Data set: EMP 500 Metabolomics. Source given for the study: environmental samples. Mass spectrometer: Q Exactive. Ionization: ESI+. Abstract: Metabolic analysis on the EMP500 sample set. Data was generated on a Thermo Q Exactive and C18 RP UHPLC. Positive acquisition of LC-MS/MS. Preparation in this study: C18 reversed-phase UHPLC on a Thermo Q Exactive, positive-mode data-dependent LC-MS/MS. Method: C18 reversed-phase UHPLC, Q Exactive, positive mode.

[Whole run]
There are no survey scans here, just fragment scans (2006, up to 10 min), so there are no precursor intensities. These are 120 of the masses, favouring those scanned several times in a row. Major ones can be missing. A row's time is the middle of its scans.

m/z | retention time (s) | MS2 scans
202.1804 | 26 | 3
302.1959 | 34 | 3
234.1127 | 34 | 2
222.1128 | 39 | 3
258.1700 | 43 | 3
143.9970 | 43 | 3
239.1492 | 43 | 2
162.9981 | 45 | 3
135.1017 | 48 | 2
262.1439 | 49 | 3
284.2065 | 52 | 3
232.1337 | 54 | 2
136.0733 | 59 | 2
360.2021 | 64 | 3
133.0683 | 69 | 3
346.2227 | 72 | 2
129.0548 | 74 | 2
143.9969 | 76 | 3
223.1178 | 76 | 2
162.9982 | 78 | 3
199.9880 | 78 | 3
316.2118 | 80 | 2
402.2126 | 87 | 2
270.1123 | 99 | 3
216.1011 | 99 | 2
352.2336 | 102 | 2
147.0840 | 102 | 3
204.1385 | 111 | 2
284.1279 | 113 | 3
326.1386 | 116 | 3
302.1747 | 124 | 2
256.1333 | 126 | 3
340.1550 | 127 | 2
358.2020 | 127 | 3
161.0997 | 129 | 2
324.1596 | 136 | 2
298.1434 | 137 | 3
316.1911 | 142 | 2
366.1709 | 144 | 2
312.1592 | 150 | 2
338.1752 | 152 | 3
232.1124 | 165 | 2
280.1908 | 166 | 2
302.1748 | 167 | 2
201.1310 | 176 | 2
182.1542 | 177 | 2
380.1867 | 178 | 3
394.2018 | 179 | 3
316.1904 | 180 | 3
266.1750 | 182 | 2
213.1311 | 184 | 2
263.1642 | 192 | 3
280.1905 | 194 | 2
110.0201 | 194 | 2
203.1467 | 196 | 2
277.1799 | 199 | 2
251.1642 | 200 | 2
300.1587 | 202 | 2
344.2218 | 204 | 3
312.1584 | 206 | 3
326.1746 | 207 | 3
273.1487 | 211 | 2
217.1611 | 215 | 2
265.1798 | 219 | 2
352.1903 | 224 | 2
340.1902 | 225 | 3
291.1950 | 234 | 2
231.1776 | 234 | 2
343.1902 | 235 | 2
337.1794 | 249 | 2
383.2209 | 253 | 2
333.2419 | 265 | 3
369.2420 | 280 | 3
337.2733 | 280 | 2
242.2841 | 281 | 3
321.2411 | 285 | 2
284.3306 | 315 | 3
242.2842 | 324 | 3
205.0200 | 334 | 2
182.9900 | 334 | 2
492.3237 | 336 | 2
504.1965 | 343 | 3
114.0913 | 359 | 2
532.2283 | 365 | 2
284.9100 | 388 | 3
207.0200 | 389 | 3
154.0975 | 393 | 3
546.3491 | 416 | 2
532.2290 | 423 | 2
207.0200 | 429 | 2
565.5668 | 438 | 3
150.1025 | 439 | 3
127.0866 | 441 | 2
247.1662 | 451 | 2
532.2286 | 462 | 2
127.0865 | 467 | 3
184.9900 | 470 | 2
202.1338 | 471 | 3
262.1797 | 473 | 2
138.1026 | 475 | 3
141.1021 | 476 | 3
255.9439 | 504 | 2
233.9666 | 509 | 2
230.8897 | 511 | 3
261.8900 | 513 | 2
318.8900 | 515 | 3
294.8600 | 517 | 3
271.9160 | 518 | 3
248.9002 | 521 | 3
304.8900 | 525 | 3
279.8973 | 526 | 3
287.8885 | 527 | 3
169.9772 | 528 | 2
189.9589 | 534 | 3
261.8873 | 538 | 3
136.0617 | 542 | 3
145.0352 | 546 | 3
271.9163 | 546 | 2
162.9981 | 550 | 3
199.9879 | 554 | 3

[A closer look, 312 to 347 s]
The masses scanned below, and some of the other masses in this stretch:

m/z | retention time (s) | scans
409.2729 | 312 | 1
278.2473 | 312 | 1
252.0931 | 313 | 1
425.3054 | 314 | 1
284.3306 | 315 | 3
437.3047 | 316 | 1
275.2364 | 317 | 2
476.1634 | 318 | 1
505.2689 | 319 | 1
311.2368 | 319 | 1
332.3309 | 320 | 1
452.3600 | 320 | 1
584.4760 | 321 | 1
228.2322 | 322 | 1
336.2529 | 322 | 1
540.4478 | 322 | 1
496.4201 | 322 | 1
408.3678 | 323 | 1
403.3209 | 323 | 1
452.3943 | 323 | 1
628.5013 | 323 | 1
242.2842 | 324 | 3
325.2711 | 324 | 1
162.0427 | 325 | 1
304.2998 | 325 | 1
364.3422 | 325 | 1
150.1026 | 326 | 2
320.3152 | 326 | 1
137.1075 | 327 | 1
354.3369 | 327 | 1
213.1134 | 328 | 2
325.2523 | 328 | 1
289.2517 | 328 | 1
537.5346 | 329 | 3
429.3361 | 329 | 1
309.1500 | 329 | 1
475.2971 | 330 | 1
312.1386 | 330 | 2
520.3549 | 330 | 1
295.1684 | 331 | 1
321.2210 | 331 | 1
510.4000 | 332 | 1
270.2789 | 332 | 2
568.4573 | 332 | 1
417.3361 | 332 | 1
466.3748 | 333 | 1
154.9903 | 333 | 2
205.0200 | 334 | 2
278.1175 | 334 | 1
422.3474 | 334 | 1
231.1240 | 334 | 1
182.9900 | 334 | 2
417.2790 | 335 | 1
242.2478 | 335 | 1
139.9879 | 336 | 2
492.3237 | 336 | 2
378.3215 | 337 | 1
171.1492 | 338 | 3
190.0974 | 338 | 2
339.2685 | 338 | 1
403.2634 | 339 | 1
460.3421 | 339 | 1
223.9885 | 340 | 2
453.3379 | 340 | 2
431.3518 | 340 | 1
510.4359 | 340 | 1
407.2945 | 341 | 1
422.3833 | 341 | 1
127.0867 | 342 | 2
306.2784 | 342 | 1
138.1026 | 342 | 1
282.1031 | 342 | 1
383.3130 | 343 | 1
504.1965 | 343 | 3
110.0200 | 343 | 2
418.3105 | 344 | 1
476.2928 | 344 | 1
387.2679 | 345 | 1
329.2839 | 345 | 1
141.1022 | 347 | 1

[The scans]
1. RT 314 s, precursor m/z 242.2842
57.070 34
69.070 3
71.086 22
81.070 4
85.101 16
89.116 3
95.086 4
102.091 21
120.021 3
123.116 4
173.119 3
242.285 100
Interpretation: The ion is C16H36N+. Estimated probability 1.00. Class: Organonitrogen compounds.
Peaks:
  57.070 C4H9+
  69.070 C5H9+
  71.086 C5H11+
  85.101 C6H13+
  242.285 C16H36N+ precursor

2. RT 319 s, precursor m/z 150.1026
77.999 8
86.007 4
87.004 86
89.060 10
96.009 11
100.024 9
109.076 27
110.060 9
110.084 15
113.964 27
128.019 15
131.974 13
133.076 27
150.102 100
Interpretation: The ion is C8H12N3+. A better scan would help confirm this.

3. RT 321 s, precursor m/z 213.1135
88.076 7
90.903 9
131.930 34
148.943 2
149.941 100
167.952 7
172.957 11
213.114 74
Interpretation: Reads as inorganic or metal-containing ion. Estimated probability 0.80.

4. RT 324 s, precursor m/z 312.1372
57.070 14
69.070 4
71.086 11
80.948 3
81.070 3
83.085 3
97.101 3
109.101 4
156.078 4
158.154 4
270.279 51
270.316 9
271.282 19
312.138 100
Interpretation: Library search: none. No confident formula. Low-mass fragments fit 109.101 C8H13+, 97.101 C7H13+, 83.085 C6H11+, 81.070 C6H9+, 71.086 C5H11+, 69.070 C5H9+, 57.070 C4H9+.

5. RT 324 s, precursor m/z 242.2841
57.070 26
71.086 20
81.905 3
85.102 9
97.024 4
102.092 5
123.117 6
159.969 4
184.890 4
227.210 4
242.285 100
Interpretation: The ion is C16H36N+. Estimated probability 1.00. Class: Organonitrogen compounds.
Peaks:
  57.070 C4H9+
  71.086 C5H11+
  85.102 C6H13+
  242.285 C16H36N+ precursor

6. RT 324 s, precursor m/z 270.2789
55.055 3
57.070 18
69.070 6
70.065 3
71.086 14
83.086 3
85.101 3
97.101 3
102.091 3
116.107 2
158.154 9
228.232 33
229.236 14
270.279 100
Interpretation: Likely formula C17H35NO ([M+H]+, ion C17H36NO+). Estimated probability 0.98.
Peaks:
  55.055 C4H7+
  57.070 C4H9+
  69.070 C5H9+
  70.065 C4H8N+
  71.086 C5H11+
  83.086 C6H11+
  85.101 C6H13+
  97.101 C7H13+
  102.091 C5H12NO+
  116.107 C6H14NO+
  158.154 C9H20NO+
  228.232 C14H30NO+ (loss of C3H6)
  270.279 C17H36NO+ precursor

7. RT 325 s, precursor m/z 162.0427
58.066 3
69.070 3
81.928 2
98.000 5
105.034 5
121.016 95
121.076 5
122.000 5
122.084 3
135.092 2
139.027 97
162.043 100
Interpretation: Likely calcium adduct ion: CaC2H10N4O2+. Estimated probability 0.67.

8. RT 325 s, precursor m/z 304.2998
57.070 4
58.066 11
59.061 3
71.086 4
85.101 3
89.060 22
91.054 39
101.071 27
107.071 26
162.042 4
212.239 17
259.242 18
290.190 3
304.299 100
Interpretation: The ion is C21H38N+. A better scan would help confirm this. Estimated probability 0.97.
Peaks:
  57.070 C4H9+
  58.066 C3H8N+
  71.086 C5H11+
  85.101 C6H13+
  91.054 C7H7+
  212.239 C14H30N+ (loss of C7H8)
  259.242 C19H31+ (loss of C2H7N)
  304.299 C21H38N+ precursor

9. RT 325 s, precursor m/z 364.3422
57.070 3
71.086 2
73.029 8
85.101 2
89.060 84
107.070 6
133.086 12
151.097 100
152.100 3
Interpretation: [M+NH4]+ of C20H42O4; a weak lead is 2-[2-(2-tetradecoxyethoxy)ethoxy]ethanol, CCCCCCCCCCCCCCOCCOCCOCCO or something close to it. Estimated probability 0.60. Class: Organooxygen compounds.
Peaks:
  73.029 C3H5O2+
  107.070 C4H11O3+
  151.097 C6H15O4+

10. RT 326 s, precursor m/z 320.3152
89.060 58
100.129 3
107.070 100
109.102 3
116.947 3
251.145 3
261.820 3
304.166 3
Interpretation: Likely formula C18H38O3 ([M+NH4]+, ion C18H42NO3+). Estimated probability 0.91.
Peaks:
  107.070 C4H11O3+
Structure candidates for C18H38O3 [M+NH4]+, most likely first:
  0.25 2-(2-tetradecoxyethoxy)ethanol, CCCCCCCCCCCCCCOCCOCCO
  0.04 CC(C)CCCCCCCCCCCOCCOCCO (in silico)
  0.71 other

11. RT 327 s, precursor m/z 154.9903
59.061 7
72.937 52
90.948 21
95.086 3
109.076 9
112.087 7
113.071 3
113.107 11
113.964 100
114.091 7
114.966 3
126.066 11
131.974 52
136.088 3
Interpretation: Reads as inorganic or metal-containing ion. Estimated probability 0.80.

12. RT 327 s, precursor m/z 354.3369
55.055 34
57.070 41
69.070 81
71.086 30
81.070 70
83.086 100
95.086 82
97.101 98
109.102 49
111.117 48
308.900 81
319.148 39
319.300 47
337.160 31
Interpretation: The ion is C22H44NO2+. Estimated probability 1.00.
Peaks:
  55.055 C4H7+
  57.070 C4H9+
  69.070 C5H9+
  71.086 C5H11+
  81.070 C6H9+
  83.086 C6H11+
  95.086 C7H11+
  97.101 C7H13+
  109.102 C8H13+
  111.117 C8H15+
  319.300 C22H39O+ (loss of H2O + NH3)

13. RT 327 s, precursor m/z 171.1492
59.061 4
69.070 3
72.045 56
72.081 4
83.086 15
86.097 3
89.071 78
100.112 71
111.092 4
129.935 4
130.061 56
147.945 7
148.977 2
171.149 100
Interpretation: Likely formula C9H18N2O ([M+H]+, ion C9H19N2O+). Estimated probability 0.93.
Peaks:
  59.061 C2H7N2+
  72.045 C3H6NO+ (loss of C6H13N)
  72.081 C4H10N+ (loss of C5H9NO)
  83.086 C6H11+ (loss of C3H8N2O)
  89.071 C3H9N2O+ (loss of C6H10)
  100.112 C6H14N+ (loss of C3H5NO)
  111.092 C6H11N2+ (loss of C3H8O)
  171.149 C9H19N2O+ precursor

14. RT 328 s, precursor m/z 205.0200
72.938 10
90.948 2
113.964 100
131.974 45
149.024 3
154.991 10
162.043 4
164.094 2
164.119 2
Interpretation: Reads as inorganic or metal-containing ion. Estimated probability 0.80.

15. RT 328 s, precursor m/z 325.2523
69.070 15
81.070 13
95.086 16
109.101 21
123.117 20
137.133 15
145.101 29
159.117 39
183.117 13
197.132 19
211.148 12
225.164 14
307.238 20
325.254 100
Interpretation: Tentative composition C23H33O+. Estimated probability 0.67.
Peaks:
  69.070 C5H9+
  81.070 C6H9+
  95.086 C7H11+
  109.101 C8H13+
  123.117 C9H15+
  137.133 C10H17+
  145.101 C11H13+
  159.117 C12H15+
  183.117 C14H15+
  197.132 C15H17+
  211.148 C16H19+
  225.164 C17H21+
  325.254 C23H33O+ precursor

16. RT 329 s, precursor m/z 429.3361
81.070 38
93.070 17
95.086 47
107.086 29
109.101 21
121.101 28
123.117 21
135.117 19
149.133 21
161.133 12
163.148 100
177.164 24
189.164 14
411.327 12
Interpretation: Likely formula C28H44O3 ([M+H]+, ion C28H45O3+). Estimated probability 0.83.
Peaks:
  81.070 C6H9+
  93.070 C7H9+
  95.086 C7H11+
  107.086 C8H11+
  109.101 C8H13+
  121.101 C9H13+
  123.117 C9H15+
  135.117 C10H15+
  149.133 C11H17+
  161.133 C12H17+
  163.148 C12H19+
  177.164 C13H21+
  189.164 C14H21+
  411.327 C28H43O2+ (loss of H2O)

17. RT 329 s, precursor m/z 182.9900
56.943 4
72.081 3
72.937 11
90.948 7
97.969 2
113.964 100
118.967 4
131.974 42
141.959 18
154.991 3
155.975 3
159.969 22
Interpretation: Reads as inorganic or metal-containing ion. Estimated probability 0.80.

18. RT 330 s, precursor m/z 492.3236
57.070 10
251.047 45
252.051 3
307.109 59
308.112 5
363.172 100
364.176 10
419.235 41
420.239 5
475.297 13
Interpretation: Tentatively bis(2,4-ditert-butylphenyl) hydrogen phosphate, CC(C)(C)c1ccc(OP(=O)(O)Oc2ccc(C(C)(C)C)cc2C(C)(C)C)c(C(C)(C)C)c1 (C28H43O4P, [M+NH4]+). Estimated probability 0.64. Class: Organic phosphoric acids and derivatives.
Peaks:
  57.070 C4H9+
  251.047 C12H12O4P+
  307.109 C16H20O4P+
  363.172 C20H28O4P+
  419.235 C24H36O4P+ (loss of C4H11N)
  475.297 C28H44O4P+ (loss of NH3)
Structure candidates for C28H43O4P [M+NH4]+, most likely first:
  0.64 bis(2,4-ditert-butylphenyl) hydrogen phosphate, CC(C)(C)c1ccc(OP(=O)(O)Oc2ccc(C(C)(C)C)cc2C(C)(C)C)c(C(C)(C)C)c1
  0.04 bis(2,6-ditert-butylphenyl) hydrogen phosphate, CC(C)(C)c1cccc(C(C)(C)C)c1OP(=O)(O)Oc1c(C(C)(C)C)cccc1C(C)(C)C
  0.03 bis(3,5-ditert-butylphenyl) hydrogen phosphate, CC(C)(C)c1cc(OP(=O)(O)Oc2cc(C(C)(C)C)cc(C(C)(C)C)c2)cc(C(C)(C)C)c1
  0.29 other

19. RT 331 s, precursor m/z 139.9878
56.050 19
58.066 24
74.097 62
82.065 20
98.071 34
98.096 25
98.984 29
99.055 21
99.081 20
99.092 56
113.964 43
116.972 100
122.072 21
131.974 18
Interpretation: Reads as inorganic or metal-containing ion. A better scan would help confirm this. Estimated probability 0.77.

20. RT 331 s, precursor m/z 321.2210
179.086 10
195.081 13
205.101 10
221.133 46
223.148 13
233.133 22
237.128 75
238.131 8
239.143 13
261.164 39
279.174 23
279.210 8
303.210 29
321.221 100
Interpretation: The ion is C23H29O+. Estimated probability 0.98.
Peaks:
  179.086 C14H11+
  195.081 C14H11O+
  205.101 C16H13+
  221.133 C17H17+
  223.148 C17H19+ (loss of C6H10O)
  233.133 C18H17+ (loss of C5H12O)
  237.128 C17H17O+ (loss of C6H12)
  239.143 C17H19O+ (loss of C6H10)
  261.164 C20H21+ (loss of C3H8O)
  279.174 C20H23O+ (loss of C3H6)
  279.210 C21H27+ (loss of C2H2O)
  303.210 C23H27+ (loss of H2O)
  321.221 C23H29O+ precursor

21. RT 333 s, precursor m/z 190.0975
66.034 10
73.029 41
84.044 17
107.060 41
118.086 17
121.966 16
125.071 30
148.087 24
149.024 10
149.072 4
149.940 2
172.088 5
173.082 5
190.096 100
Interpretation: Likely formula C10H11N3O ([M+H]+, ion C10H12N3O+). Estimated probability 0.72.
Peaks:
  66.034 C4H4N+
  84.044 C4H6NO+
  107.060 C6H7N2+ (loss of C4H5NO)
  125.071 C6H9N2O+ (loss of C4H3N)
  148.087 C8H10N3+ (loss of C2H2O)
  149.072 C8H9N2O+ (loss of C2H3N)
  172.088 C10H10N3+ (loss of H2O)
  190.096 C10H12N3O+ precursor
Structure candidates for C10H11N3O [M+H]+, most likely first:
  0.12 Cc1cc(C)n2c(=O)cc(C)nc2n1 (in silico)
  0.88 other

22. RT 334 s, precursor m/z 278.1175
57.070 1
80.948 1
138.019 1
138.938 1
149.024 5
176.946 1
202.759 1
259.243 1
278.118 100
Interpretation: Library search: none. Ranked ion formulas (unconfirmed): C10H20N3O4S+ 0.09. Low-mass fragments fit 57.070 C4H9+.

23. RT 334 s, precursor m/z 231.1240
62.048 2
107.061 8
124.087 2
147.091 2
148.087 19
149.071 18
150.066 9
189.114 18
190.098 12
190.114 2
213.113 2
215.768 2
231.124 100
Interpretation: The ion is C12H15N4O+. Estimated probability 1.00.
Peaks:
  107.061 C6H7N2+
  124.087 C6H10N3+
  147.091 C9H11N2+ (loss of C3H4N2O)
  148.087 C8H10N3+ (loss of C4H5NO)
  149.071 C8H9N2O+ (loss of C4H6N2)
  150.066 C7H8N3O+ (loss of C5H7N)
  189.114 C10H13N4+ (loss of C2H2O)
  190.098 C10H12N3O+ (loss of C2H3N)
  213.113 C12H13N4+ (loss of H2O)
  231.124 C12H15N4O+ precursor

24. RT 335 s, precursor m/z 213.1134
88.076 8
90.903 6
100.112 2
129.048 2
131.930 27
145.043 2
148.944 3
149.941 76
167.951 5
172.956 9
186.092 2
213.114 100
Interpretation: Reads as inorganic or metal-containing ion. Estimated probability 0.80.

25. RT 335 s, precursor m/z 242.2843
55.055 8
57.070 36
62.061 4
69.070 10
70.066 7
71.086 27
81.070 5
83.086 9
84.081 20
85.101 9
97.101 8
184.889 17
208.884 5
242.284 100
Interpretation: The ion is C16H36N+. Possibly formed in the source. Estimated probability 1.00.
Peaks:
  55.055 C4H7+
  57.070 C4H9+
  69.070 C5H9+
  71.086 C5H11+
  83.086 C6H11+
  85.101 C6H13+
  97.101 C7H13+
  242.284 C16H36N+ precursor

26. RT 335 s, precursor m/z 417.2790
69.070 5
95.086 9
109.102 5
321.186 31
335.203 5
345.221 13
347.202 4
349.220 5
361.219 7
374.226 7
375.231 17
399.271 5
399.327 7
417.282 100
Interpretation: Tentative composition C29H37O2+. Estimated probability 0.57.
Peaks:
  69.070 C5H9+
  95.086 C7H11+
  109.102 C8H13+
  321.186 C22H25O2+ (loss of C7H12)
  335.203 C23H27O2+ (loss of C6H10)
  345.221 C25H29O+ (loss of C4H8O)
  347.202 C24H27O2+ (loss of C5H10)
  361.219 C25H29O2+ (loss of C4H8)
  374.226 C26H30O2+•
  375.231 C26H31O2+ (loss of C3H6)
  399.271 C29H35O+ (loss of H2O)
  417.282 C29H37O2+ precursor

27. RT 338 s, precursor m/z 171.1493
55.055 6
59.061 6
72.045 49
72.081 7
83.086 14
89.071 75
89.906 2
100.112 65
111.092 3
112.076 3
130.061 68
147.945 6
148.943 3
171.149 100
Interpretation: Likely formula C9H18N2O ([M+H]+, ion C9H19N2O+). Estimated probability 0.92.
Peaks:
  55.055 C4H7+
  59.061 C2H7N2+
  72.045 C3H6NO+ (loss of C6H13N)
  72.081 C4H10N+ (loss of C5H9NO)
  83.086 C6H11+ (loss of C3H8N2O)
  89.071 C3H9N2O+ (loss of C6H10)
  100.112 C6H14N+ (loss of C3H5NO)
  171.149 C9H19N2O+ precursor

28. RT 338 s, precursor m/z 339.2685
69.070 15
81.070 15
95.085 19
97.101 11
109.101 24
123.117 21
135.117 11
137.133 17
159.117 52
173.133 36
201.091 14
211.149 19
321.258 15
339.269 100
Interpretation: The ion is C24H35O+. Estimated probability 0.97.
Peaks:
  69.070 C5H9+
  81.070 C6H9+
  95.085 C7H11+
  97.101 C7H13+
  109.101 C8H13+
  123.117 C9H15+
  135.117 C10H15+
  137.133 C10H17+
  159.117 C12H15+
  173.133 C13H17+
  211.149 C16H19+
  321.258 C24H33+ (loss of H2O)
  339.269 C24H35O+ precursor

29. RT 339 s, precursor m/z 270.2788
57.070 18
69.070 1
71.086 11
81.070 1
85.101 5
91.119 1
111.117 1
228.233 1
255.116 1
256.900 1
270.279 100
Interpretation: The ion is C17H36NO+. Estimated probability 1.00.
Peaks:
  57.070 C4H9+
  71.086 C5H11+
  85.101 C6H13+
  270.279 C17H36NO+ precursor

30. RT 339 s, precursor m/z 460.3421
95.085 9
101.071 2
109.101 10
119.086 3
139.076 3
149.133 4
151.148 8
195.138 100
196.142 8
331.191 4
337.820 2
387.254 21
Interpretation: The ion is C28H46NO4+. Estimated probability 0.93.
Peaks:
  95.085 C7H11+
  109.101 C8H13+
  149.133 C11H17+
  151.148 C11H19+
  195.138 C12H19O2+
  387.254 C24H35O4+ (loss of C4H11N)
Structure candidates for C28H42O4 [M+NH4]+, most likely first:
  0.21 CC(C)(C)c1cc(OOc2cc(C(C)(C)C)c(O)c(C(C)(C)C)c2)cc(C(C)(C)C)c1O
  0.79 other

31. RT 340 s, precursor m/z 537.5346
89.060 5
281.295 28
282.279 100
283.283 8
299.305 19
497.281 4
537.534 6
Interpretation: [M+H]+ of C34H68N2O2; a weak lead is N-[2-(hexadecanoylamino)ethyl]hexadecanamide, CCCCCCCCCCCCCCCC(=O)NCCNC(=O)CCCCCCCCCCCCCCC or something close to it. Estimated probability 0.68. Class: Fatty Acyls.
Peaks:
  281.295 C18H37N2+
  282.279 C18H36NO+
  299.305 C18H39N2O+
  537.534 C34H69N2O2+ precursor

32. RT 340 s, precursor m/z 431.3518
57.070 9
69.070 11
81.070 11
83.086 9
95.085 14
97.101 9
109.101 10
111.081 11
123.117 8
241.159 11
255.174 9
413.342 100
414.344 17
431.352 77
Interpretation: The ion is C28H47O3+. Estimated probability 0.99.
Peaks:
  57.070 C4H9+
  69.070 C5H9+
  81.070 C6H9+
  83.086 C6H11+
  95.085 C7H11+
  97.101 C7H13+
  109.101 C8H13+
  111.081 C7H11O+
  123.117 C9H15+
  413.342 C28H45O2+ (loss of H2O)
  431.352 C28H47O3+ precursor

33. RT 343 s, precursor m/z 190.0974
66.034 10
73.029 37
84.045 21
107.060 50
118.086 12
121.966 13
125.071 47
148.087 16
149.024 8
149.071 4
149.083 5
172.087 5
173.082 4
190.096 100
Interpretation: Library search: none. No confident formula. Losses from the precursor: C2H2O to 148.087. Low-mass fragments fit 172.087 C10H10N3+, 148.087 C8H10N3+, 125.071 C6H9N2O+, 107.060 C6H7N2+, 84.045 C4H6NO+, 66.034 C4H4N+.

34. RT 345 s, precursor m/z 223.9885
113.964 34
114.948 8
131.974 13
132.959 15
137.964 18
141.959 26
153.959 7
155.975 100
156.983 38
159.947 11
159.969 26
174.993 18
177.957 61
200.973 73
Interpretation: Reads as inorganic or metal-containing ion. Estimated probability 0.80.

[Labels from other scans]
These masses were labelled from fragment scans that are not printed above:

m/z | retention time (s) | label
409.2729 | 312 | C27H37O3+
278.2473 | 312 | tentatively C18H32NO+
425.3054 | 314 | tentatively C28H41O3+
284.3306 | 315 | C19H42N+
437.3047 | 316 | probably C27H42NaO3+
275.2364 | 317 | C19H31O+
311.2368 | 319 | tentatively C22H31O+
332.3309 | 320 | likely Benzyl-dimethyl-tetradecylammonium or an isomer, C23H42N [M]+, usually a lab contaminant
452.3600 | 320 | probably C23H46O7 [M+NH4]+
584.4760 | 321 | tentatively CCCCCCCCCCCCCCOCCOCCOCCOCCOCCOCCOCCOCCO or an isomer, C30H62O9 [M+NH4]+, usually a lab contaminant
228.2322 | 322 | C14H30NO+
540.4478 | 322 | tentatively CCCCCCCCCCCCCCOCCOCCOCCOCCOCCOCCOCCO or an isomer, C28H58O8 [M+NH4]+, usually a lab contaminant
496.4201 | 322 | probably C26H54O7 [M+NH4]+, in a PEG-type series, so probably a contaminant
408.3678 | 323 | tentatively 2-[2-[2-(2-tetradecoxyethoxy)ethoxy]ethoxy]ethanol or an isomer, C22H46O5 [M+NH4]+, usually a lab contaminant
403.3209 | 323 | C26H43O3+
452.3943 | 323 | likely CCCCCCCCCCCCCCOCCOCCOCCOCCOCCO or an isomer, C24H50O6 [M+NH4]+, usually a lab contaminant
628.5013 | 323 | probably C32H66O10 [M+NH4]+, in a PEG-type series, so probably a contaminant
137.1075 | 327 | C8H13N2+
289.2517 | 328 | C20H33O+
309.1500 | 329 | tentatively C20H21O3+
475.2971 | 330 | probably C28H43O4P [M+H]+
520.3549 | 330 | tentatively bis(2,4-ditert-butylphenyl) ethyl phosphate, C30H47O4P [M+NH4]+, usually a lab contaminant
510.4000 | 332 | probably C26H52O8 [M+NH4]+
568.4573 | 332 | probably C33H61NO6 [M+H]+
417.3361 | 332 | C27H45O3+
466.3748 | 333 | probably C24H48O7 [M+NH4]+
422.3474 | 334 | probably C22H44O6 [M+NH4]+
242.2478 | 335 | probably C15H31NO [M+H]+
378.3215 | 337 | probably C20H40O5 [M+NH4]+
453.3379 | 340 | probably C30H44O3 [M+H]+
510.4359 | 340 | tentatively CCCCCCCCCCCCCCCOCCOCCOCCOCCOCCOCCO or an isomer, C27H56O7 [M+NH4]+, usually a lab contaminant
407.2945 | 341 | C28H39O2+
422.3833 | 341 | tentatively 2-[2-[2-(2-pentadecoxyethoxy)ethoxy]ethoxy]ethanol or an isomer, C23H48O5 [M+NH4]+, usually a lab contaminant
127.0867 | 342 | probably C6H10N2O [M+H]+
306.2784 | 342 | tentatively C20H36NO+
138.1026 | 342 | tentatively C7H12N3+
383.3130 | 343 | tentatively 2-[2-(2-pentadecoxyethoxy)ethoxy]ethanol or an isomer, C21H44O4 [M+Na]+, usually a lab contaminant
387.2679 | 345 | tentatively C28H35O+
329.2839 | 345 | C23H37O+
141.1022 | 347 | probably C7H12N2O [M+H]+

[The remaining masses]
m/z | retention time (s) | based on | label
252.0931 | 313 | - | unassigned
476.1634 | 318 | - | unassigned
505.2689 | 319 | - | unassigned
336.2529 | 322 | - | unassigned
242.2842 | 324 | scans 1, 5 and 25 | C16H36N+
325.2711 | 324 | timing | probably [M+Na]+ of the molecule that gives 320.3152 (C18H38O3), in a PEG-type series, so probably a contaminant
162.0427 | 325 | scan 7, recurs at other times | probably a calcium adduct ion (perhaps background, or a peak's tail)
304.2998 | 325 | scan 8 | probably C21H38N+
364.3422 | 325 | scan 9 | tentatively 2-[2-(2-tetradecoxyethoxy)ethoxy]ethanol or an isomer, C20H42O4 [M+NH4]+, usually a lab contaminant
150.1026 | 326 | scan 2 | probably C8H12N3+
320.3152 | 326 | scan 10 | probably C18H38O3 [M+NH4]+, in a PEG-type series, so probably a contaminant
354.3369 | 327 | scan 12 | C22H44NO2+
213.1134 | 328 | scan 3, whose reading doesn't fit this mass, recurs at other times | unassigned (perhaps background, or a peak's tail)
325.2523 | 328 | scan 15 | tentatively C23H33O+
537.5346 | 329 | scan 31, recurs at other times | tentatively N-[2-(hexadecanoylamino)ethyl]hexadecanamide or an isomer, C34H68N2O2 [M+H]+, usually a lab contaminant (perhaps background, or a peak's tail)
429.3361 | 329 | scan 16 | probably C28H44O3 [M+H]+
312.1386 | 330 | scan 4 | unassigned
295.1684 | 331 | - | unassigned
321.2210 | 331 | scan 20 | C23H29O+
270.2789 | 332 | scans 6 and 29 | probably C17H35NO [M+H]+
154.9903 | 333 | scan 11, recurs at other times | probably an inorganic or metal-containing ion (perhaps background, or a peak's tail)
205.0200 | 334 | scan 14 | probably an inorganic or metal-containing ion
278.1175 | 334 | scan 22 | unassigned
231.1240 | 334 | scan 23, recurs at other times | C12H15N4O+ (perhaps background, or a peak's tail)
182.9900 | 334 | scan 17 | probably an inorganic or metal-containing ion
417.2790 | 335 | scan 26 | tentatively C29H37O2+
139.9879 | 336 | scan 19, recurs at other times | probably an inorganic or metal-containing ion (perhaps background, or a peak's tail)
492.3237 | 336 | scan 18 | tentatively bis(2,4-ditert-butylphenyl) hydrogen phosphate, C28H43O4P [M+NH4]+, usually a lab contaminant
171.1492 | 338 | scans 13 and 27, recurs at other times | probably C9H18N2O [M+H]+ (perhaps background, or a peak's tail)
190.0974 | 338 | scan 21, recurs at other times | probably C10H11N3O [M+H]+ (perhaps background, or a peak's tail)
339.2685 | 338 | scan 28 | C24H35O+
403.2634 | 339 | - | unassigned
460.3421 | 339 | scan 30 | C28H46NO4+
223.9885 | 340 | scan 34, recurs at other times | probably an inorganic or metal-containing ion (perhaps background, or a peak's tail)
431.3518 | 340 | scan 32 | C28H47O3+
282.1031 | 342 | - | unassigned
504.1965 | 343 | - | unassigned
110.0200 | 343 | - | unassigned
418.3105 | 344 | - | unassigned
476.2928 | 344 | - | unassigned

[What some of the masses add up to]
- At 326 s, 2 masses probably come from one molecule, C18H38O3, in a PEG-type series, so probably a contaminant: 320.3152 [M+NH4]+ and 325.2711 [M+Na]+.